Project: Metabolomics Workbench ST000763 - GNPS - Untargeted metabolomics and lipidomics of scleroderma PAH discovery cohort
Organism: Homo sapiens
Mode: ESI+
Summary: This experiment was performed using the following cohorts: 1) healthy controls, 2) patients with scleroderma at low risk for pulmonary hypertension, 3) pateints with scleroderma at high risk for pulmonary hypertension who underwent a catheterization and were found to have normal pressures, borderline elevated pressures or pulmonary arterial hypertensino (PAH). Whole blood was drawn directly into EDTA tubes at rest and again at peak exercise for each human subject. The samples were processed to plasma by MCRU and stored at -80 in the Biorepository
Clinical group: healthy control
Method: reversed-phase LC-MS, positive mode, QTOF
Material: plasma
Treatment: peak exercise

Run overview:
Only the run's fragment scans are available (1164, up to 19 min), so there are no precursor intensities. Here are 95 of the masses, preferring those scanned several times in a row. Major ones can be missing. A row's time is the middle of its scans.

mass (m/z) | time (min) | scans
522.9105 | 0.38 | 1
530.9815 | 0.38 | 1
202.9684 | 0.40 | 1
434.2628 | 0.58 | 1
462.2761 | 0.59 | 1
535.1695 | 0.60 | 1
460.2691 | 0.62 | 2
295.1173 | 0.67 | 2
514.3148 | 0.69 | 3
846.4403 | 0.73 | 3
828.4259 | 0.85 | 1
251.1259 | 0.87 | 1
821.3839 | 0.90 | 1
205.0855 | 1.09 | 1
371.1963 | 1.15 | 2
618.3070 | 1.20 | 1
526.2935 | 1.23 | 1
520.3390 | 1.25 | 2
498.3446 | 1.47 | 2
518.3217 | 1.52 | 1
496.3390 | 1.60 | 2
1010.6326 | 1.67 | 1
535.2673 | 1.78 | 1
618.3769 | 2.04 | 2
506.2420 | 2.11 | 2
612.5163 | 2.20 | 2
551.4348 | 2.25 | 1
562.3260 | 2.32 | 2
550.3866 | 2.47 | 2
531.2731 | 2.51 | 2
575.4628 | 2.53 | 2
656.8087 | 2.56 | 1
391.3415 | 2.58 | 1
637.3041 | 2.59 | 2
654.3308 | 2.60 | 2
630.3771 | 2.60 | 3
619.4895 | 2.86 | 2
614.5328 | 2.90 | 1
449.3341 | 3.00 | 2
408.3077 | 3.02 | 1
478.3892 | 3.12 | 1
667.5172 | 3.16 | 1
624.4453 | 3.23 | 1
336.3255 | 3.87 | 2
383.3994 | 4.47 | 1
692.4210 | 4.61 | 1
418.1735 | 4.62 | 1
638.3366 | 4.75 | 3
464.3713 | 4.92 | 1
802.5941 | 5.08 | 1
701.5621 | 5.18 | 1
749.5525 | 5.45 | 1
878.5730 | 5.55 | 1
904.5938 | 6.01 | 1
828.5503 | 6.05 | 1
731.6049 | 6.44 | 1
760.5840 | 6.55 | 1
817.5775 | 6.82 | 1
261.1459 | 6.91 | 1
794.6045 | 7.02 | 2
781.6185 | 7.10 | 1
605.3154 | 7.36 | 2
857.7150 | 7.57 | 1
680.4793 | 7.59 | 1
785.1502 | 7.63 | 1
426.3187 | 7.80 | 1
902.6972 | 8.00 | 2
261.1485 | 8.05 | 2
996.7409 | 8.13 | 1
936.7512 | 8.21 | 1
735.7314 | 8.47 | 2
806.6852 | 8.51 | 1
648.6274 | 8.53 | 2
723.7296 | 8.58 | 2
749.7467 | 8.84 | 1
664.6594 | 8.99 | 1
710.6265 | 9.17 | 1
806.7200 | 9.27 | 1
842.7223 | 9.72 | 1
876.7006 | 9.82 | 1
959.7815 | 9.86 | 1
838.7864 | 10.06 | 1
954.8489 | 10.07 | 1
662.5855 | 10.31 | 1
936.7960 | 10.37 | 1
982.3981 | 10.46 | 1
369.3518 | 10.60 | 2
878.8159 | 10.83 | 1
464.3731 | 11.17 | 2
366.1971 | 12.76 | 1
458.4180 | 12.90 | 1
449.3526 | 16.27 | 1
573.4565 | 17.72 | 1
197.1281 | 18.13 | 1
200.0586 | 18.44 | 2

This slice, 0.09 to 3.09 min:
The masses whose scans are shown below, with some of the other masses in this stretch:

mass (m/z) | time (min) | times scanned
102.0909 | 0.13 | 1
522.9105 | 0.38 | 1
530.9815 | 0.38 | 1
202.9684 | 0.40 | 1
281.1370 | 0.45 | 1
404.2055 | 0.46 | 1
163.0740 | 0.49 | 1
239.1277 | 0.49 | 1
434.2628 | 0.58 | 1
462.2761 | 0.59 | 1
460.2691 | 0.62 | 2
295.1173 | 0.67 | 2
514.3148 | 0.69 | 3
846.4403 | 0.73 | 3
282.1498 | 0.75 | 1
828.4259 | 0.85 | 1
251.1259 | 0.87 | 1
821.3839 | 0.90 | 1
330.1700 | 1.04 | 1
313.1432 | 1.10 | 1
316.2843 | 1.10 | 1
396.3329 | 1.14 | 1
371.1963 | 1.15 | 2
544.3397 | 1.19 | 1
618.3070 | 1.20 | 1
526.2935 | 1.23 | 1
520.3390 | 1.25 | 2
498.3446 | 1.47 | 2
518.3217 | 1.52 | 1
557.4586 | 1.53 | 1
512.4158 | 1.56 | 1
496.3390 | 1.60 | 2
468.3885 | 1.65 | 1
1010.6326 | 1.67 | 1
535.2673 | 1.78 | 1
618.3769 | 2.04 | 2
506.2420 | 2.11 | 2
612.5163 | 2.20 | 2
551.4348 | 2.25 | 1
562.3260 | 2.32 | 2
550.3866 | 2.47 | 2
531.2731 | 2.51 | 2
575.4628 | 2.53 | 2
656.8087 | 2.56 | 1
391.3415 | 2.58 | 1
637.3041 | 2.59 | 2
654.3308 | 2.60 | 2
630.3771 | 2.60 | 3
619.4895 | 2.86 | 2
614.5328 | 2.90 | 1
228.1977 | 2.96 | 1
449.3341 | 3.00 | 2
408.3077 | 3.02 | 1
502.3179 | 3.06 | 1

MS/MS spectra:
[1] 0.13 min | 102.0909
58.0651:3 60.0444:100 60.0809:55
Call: Tentative composition C5H12NO+.
Annotated peaks:
- 60.0809 = C3H10N+ loss of C2H2O
- 60.0444 = C2H6NO+ loss of C3H6

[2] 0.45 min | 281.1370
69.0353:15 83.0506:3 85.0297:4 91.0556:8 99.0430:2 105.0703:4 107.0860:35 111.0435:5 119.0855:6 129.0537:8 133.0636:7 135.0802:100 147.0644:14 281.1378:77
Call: Ion formula C15H21O5+; adduct and structure open.
Annotated peaks:
- 281.1378 = C15H21O5+ precursor
- 147.0644 = C6H11O4+
- 135.0802 = C9H11O+
- 119.0855 = C9H11+
- 111.0435 = C6H7O2+
- 107.0860 = C8H11+
- 105.0703 = C8H9+

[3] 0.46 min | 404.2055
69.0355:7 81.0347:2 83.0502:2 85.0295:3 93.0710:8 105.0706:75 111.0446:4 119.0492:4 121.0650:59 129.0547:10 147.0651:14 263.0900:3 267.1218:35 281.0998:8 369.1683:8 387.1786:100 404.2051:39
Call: Likely formula C22H26O6 ([M+NH4]+, ion C22H30NO6+).
Structure candidates for C22H26O6 [M+NH4]+, most likely first:
- Cc1ccc(C2OC3COC(c4ccc(C)cc4)OC3C(C(O)CO)O2)cc1 47%
- Cc1cccc(C2OC3COC(c4cccc(C)c4)OC3C(C(O)CO)O2)c1 6%
- Cc1ccccc1C1OC2COC(c3ccccc3C)OC2C(C(O)CO)O1 5%
- Cc1ccc(C2OCC(C3OC(c4ccc(C)cc4)OC3C(O)CO)O2)cc1 4%
- something else 38%
Annotated peaks:
- 404.2051 = C22H30NO6+ precursor
- 387.1786 = C22H27O6+ loss of NH3
- 369.1683 = C22H25O5+ loss of H2O + NH3
- 267.1218 = C14H19O5+
- 147.0651 = C6H11O4+
- 129.0547 = C6H9O3+
- 121.0650 = C8H9O+
- 111.0446 = C6H7O2+
- 105.0706 = C8H9+
- 93.0710 = C7H9+

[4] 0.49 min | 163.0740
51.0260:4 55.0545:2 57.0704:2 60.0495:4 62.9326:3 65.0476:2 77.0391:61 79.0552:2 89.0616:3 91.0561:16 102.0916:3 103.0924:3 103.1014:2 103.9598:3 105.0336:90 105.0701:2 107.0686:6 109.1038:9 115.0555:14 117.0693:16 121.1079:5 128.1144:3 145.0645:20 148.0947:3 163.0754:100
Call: Ion formula C10H11O2+; adduct and structure open. Possibly formed in the source.
Annotated peaks:
- 163.0754 = C10H11O2+ precursor
- 145.0645 = C10H9O+ loss of H2O
- 117.0693 = C9H9+ loss of CH2O2
- 105.0336 = C7H5O+ loss of C3H6O
- 77.0391 = C6H5+ loss of C4H6O2

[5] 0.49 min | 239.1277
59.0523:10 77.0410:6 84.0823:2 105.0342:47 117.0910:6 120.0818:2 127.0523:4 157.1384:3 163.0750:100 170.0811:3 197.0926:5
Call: Likely formula C13H18O4 ([M+H]+, ion C13H19O4+). Class: Benzene and substituted derivatives.
Structure candidates for C13H18O4 [M+H]+, most likely first:
- 1-(2-hydroxypropoxy)propan-2-yl benzoate, CC(O)COCC(C)OC(=O)c1ccccc1 18%
- 1-(1-hydroxypropan-2-yloxy)propan-2-yl benzoate, CC(CO)OCC(C)OC(=O)c1ccccc1 5%
- 2-(2-hydroxypropoxy)propyl benzoate, CC(O)COC(C)COC(=O)c1ccccc1 3%
- 3-(3-hydroxypropoxy)propyl benzoate, O=C(OCCCOCCCO)c1ccccc1 3%
- something else 71%
Annotated peaks:
- 163.0750 = C10H11O2+ loss of C3H8O2
- 117.0910 = C6H13O2+
- 105.0342 = C7H5O+

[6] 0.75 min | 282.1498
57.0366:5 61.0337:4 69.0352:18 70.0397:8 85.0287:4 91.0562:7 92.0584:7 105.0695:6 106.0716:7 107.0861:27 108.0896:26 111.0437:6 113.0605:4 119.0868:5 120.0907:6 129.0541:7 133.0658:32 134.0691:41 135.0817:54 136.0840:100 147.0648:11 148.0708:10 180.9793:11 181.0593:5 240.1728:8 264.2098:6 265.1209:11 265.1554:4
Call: Small ions: 135.0817 C9H11O+, 107.0861 C8H11+, 105.0695 C8H9+.

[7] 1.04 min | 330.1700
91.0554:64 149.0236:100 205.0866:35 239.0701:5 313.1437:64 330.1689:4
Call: [M+NH4]+ of C19H20O4: Benzyl butyl phthalate, CCCCOC(=O)c1ccccc1C(=O)OCc1ccccc1, or an isomer much like it. Class: Benzene and substituted derivatives.
Annotated peaks:
- 330.1689 = C19H24NO4+ precursor
- 313.1437 = C19H21O4+ loss of NH3
- 205.0866 = C12H13O3+
- 149.0236 = C8H5O3+
- 91.0554 = C7H7+

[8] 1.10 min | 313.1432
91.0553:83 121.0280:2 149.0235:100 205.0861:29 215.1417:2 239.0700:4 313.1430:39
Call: Ion formula C19H21O4+; adduct and structure open. Class: Benzene and substituted derivatives.
Annotated peaks:
- 313.1430 = C19H21O4+ precursor
- 205.0861 = C12H13O3+
- 149.0235 = C8H5O3+
- 91.0553 = C7H7+

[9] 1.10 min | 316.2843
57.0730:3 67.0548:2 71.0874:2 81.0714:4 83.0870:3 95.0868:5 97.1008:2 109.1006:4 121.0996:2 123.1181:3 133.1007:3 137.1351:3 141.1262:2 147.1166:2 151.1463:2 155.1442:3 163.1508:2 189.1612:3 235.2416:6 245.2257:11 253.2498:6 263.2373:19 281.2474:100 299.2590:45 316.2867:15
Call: Likely formula C18H34O3 ([M+NH4]+, ion C18H38NO3+). Class: Fatty Acyls.
Structure candidates for C18H34O3 [M+NH4]+, most likely first:
- 10-Oxooctadecanoic acid, CCCCCCCCC(=O)CCCCCCCCC(=O)O 19%
- FA 18:1+1O, CCCCCCCCC1OC1CCCCCCCC(=O)O 13%
- 9-Oxooctadecanoic acid, CCCCCCCCCC(=O)CCCCCCCC(=O)O 10%
- 8-oxo-octadecanoic acid, CCCCCCCCCCC(=O)CCCCCCC(=O)O 3%
- 12-Oxooctadecanoic acid, CCCCCCC(=O)CCCCCCCCCCC(=O)O 3%
- something else 52%
Annotated peaks:
- 316.2867 = C18H38NO3+ precursor
- 299.2590 = C18H35O3+ loss of NH3
- 281.2474 = C18H33O2+ loss of H2O + NH3
- 263.2373 = C18H31O+ loss of 2 H2O + NH3
- 245.2257 = C18H29+
- 235.2416 = C17H31+

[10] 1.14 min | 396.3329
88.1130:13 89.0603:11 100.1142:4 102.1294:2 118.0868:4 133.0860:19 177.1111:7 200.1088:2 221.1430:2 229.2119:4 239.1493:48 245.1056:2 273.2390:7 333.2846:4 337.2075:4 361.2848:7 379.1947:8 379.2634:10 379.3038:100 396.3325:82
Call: Likely formula C20H42O6 ([M+NH4]+, ion C20H46NO6+). Class: Organooxygen compounds.
Structure candidates for C20H42O6 [M+NH4]+, most likely first:
- 2-[2-[2-[2-(2-decoxyethoxy)ethoxy]ethoxy]ethoxy]ethanol, CCCCCCCCCCOCCOCCOCCOCCOCCO 35%
- CC(C)CCCCCCCOCCOCCOCCOCCOCCO 11%
- CCCCCCC(C)CCOCCOCCOCCOCCOCCO 5%
- CCCCC(C)CCCCOCCOCCOCCOCCOCCO 5%
- CCCCCCCC(C)COCCOCCOCCOCCOCCO 5%
- something else 39%
Annotated peaks:
- 396.3325 = C20H46NO6+ precursor
- 379.3038 = C20H43O6+ loss of NH3
- 239.1493 = C10H23O6+
- 133.0860 = C6H13O3+
- 89.0603 = C4H9O2+

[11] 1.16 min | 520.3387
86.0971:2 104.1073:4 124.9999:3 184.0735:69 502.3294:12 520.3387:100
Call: Level 3: LPC 18:2 | C26H50NO7P | [M+H]+.
Annotated peaks:
- 520.3387 = C26H51NO7P+ precursor
- 502.3294 = C26H49NO6P+ loss of H2O
- 184.0735 = C5H15NO4P+
- 124.9999 = C2H6O4P+
- 104.1073 = C5H14NO+

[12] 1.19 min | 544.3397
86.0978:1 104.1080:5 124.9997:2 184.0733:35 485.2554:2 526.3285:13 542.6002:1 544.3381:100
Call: LPC 20:4, C28H50NO7P, [M+H]+; lysophosphatidylcholine by its class-specific fragments.
Annotated peaks:
- 544.3381 = C28H51NO7P+ precursor
- 526.3285 = C28H49NO6P+ loss of H2O
- 184.0733 = C5H15NO4P+
- 124.9997 = C2H6O4P+
- 104.1080 = C5H14NO+

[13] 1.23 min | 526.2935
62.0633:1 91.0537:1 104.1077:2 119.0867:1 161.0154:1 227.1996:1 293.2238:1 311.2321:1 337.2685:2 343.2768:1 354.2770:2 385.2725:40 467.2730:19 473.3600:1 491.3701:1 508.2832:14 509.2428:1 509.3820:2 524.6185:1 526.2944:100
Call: LPE 22:6, C27H44NO7P, [M+H]+; lysophosphatidylethanolamine by its class-specific fragments. The chain is known only by its carbons and double bonds.
Annotated peaks:
- 526.2944 = C27H45NO7P+ precursor
- 508.2832 = C27H43NO6P+ loss of H2O

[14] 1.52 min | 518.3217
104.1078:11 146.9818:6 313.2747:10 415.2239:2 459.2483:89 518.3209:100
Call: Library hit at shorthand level: LPC 16:0 | C24H50NO7P | [M+Na]+. The spectrum gives chain length, not branching or attachment site. Class: lysophosphatidylcholine.
Annotated peaks:
- 518.3209 = C24H50NNaO7P+ precursor
- 459.2483 = C21H41NaO7P+ loss of C3H9N
- 313.2747 = C19H37O3+
- 146.9818 = C2H5NaO4P+
- 104.1078 = C5H14NO+

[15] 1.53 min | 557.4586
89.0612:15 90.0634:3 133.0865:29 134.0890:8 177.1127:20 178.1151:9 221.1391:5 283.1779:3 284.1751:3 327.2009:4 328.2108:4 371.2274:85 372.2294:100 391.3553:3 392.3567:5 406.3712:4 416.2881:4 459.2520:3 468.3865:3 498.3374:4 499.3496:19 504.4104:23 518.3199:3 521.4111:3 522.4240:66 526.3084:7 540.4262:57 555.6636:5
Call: Losses from the precursor: H2O + NH3 to 522.4240. Small ions: 133.0865 C6H13O3+. Commonly read as 133.0865 (polyethylene glycol unit), though other structures fit.

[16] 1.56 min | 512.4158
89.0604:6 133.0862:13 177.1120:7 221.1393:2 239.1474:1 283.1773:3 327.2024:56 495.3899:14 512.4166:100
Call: Likely formula C26H54O8 ([M+NH4]+, ion C26H58NO8+). Class: Organooxygen compounds.
Structure candidates for C26H54O8 [M+NH4]+, most likely first:
- Dodecylheptaglycol, CCCCCCCCCCCCOCCOCCOCCOCCOCCOCCOCCO 18%
- CCCCCCCCCCC(C)OCCOCCOCCOCCOCCOCCOCCO (in silico) 7%
- CCCCCCCC(CCCC)OCCOCCOCCOCCOCCOCCOCCO 6%
- something else 69%
Annotated peaks:
- 512.4166 = C26H58NO8+ precursor
- 495.3899 = C26H55O8+ loss of NH3
- 327.2024 = C14H31O8+
- 283.1773 = C12H27O7+
- 177.1120 = C8H17O4+
- 133.0862 = C6H13O3+
- 89.0604 = C4H9O2+

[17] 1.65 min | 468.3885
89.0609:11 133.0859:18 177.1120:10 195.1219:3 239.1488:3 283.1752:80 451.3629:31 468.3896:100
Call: Likely formula C24H50O7 ([M+NH4]+, ion C24H54NO7+). Class: Organooxygen compounds.
Structure candidates for C24H50O7 [M+NH4]+, most likely first:
- Hexaethylene glycol monododecyl ether, CCCCCCCCCCCCOCCOCCOCCOCCOCCOCCO 45%
- CCCCCCCCCCC(C)OCCOCCOCCOCCOCCOCCO (in silico) 4%
- CCCCCCCC(CCCC)OCCOCCOCCOCCOCCOCCO 3%
- something else 48%
Annotated peaks:
- 468.3896 = C24H54NO7+ precursor
- 451.3629 = C24H51O7+ loss of NH3
- 283.1752 = C12H27O7+

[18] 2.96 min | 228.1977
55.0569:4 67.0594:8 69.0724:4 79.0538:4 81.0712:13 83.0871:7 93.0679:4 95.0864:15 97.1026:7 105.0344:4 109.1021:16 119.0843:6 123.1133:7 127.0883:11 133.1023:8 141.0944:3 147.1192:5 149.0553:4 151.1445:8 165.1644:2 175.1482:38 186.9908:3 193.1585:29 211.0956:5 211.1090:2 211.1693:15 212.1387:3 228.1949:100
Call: Small ions: 165.1644 C12H21+, 109.1021 C8H13+, 95.0864 C7H11+.

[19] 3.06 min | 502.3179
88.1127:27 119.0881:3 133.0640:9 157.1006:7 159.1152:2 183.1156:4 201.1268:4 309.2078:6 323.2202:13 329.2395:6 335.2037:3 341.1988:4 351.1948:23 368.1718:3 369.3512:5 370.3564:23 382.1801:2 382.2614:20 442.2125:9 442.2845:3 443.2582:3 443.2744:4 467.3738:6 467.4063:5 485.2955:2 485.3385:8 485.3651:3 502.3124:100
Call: Small ions: 157.1006 C12H13+, 88.1127 C5H14N+.

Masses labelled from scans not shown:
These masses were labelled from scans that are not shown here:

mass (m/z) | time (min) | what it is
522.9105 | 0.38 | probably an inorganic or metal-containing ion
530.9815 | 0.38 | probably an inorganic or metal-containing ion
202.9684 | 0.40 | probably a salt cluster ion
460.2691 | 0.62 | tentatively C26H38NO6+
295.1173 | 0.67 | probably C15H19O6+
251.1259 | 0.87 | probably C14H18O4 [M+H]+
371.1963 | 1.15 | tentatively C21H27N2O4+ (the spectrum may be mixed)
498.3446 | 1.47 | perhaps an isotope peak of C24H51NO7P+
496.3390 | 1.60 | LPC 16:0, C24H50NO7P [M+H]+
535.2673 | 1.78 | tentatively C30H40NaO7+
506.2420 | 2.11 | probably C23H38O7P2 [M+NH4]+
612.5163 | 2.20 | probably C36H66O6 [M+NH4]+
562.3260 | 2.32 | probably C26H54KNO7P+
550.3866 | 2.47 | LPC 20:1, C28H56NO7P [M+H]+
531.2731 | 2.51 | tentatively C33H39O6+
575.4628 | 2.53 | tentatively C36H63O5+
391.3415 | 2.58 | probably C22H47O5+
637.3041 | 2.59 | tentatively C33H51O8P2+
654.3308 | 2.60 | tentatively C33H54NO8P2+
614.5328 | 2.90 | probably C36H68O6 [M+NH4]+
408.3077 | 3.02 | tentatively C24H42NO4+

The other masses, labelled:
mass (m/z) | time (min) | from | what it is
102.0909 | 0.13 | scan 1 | tentatively C5H12NO+
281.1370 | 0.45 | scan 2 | C15H21O5+
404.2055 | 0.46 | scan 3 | probably C22H26O6 [M+NH4]+
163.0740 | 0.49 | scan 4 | probably C10H11O2+
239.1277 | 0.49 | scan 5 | probably C13H18O4 [M+H]+
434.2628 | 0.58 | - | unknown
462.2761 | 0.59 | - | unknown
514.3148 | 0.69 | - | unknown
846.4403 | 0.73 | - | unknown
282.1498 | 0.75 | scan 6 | unknown
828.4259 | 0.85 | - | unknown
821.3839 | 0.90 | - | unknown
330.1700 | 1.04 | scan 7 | Benzyl butyl phthalate or an isomer, C19H20O4 [M+NH4]+, usually a lab contaminant
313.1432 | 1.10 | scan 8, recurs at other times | C19H21O4+ (perhaps background, or a peak's tail)
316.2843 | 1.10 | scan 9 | probably C18H34O3 [M+NH4]+
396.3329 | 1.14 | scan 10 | probably C20H42O6 [M+NH4]+
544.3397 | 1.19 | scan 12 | LPC 20:4, C28H50NO7P [M+H]+
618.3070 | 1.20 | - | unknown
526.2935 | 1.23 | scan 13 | LPE 22:6, C27H44NO7P [M+H]+
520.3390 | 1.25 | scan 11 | LPC 18:2, C26H50NO7P [M+H]+
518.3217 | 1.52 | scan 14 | putatively LPC 16:0, C24H50NO7P [M+Na]+
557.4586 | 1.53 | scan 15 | unknown
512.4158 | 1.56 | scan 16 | probably C26H54O8 [M+NH4]+, in a PEG-type series, so probably a contaminant
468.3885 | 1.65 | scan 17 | probably C24H50O7 [M+NH4]+, in a PEG-type series, so probably a contaminant
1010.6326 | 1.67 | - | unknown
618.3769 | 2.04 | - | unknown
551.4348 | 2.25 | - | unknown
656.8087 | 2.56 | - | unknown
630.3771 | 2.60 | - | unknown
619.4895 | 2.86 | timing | probably [M+Na]+ of the molecule that gives 614.5328 (C36H68O6)
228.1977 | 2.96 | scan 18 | unknown
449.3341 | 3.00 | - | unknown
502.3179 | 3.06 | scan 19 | unknown

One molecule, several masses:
- At 2.90 min, 2 masses probably come from one molecule, C36H68O6: 614.5328 [M+NH4]+ and 619.4895 [M+Na]+.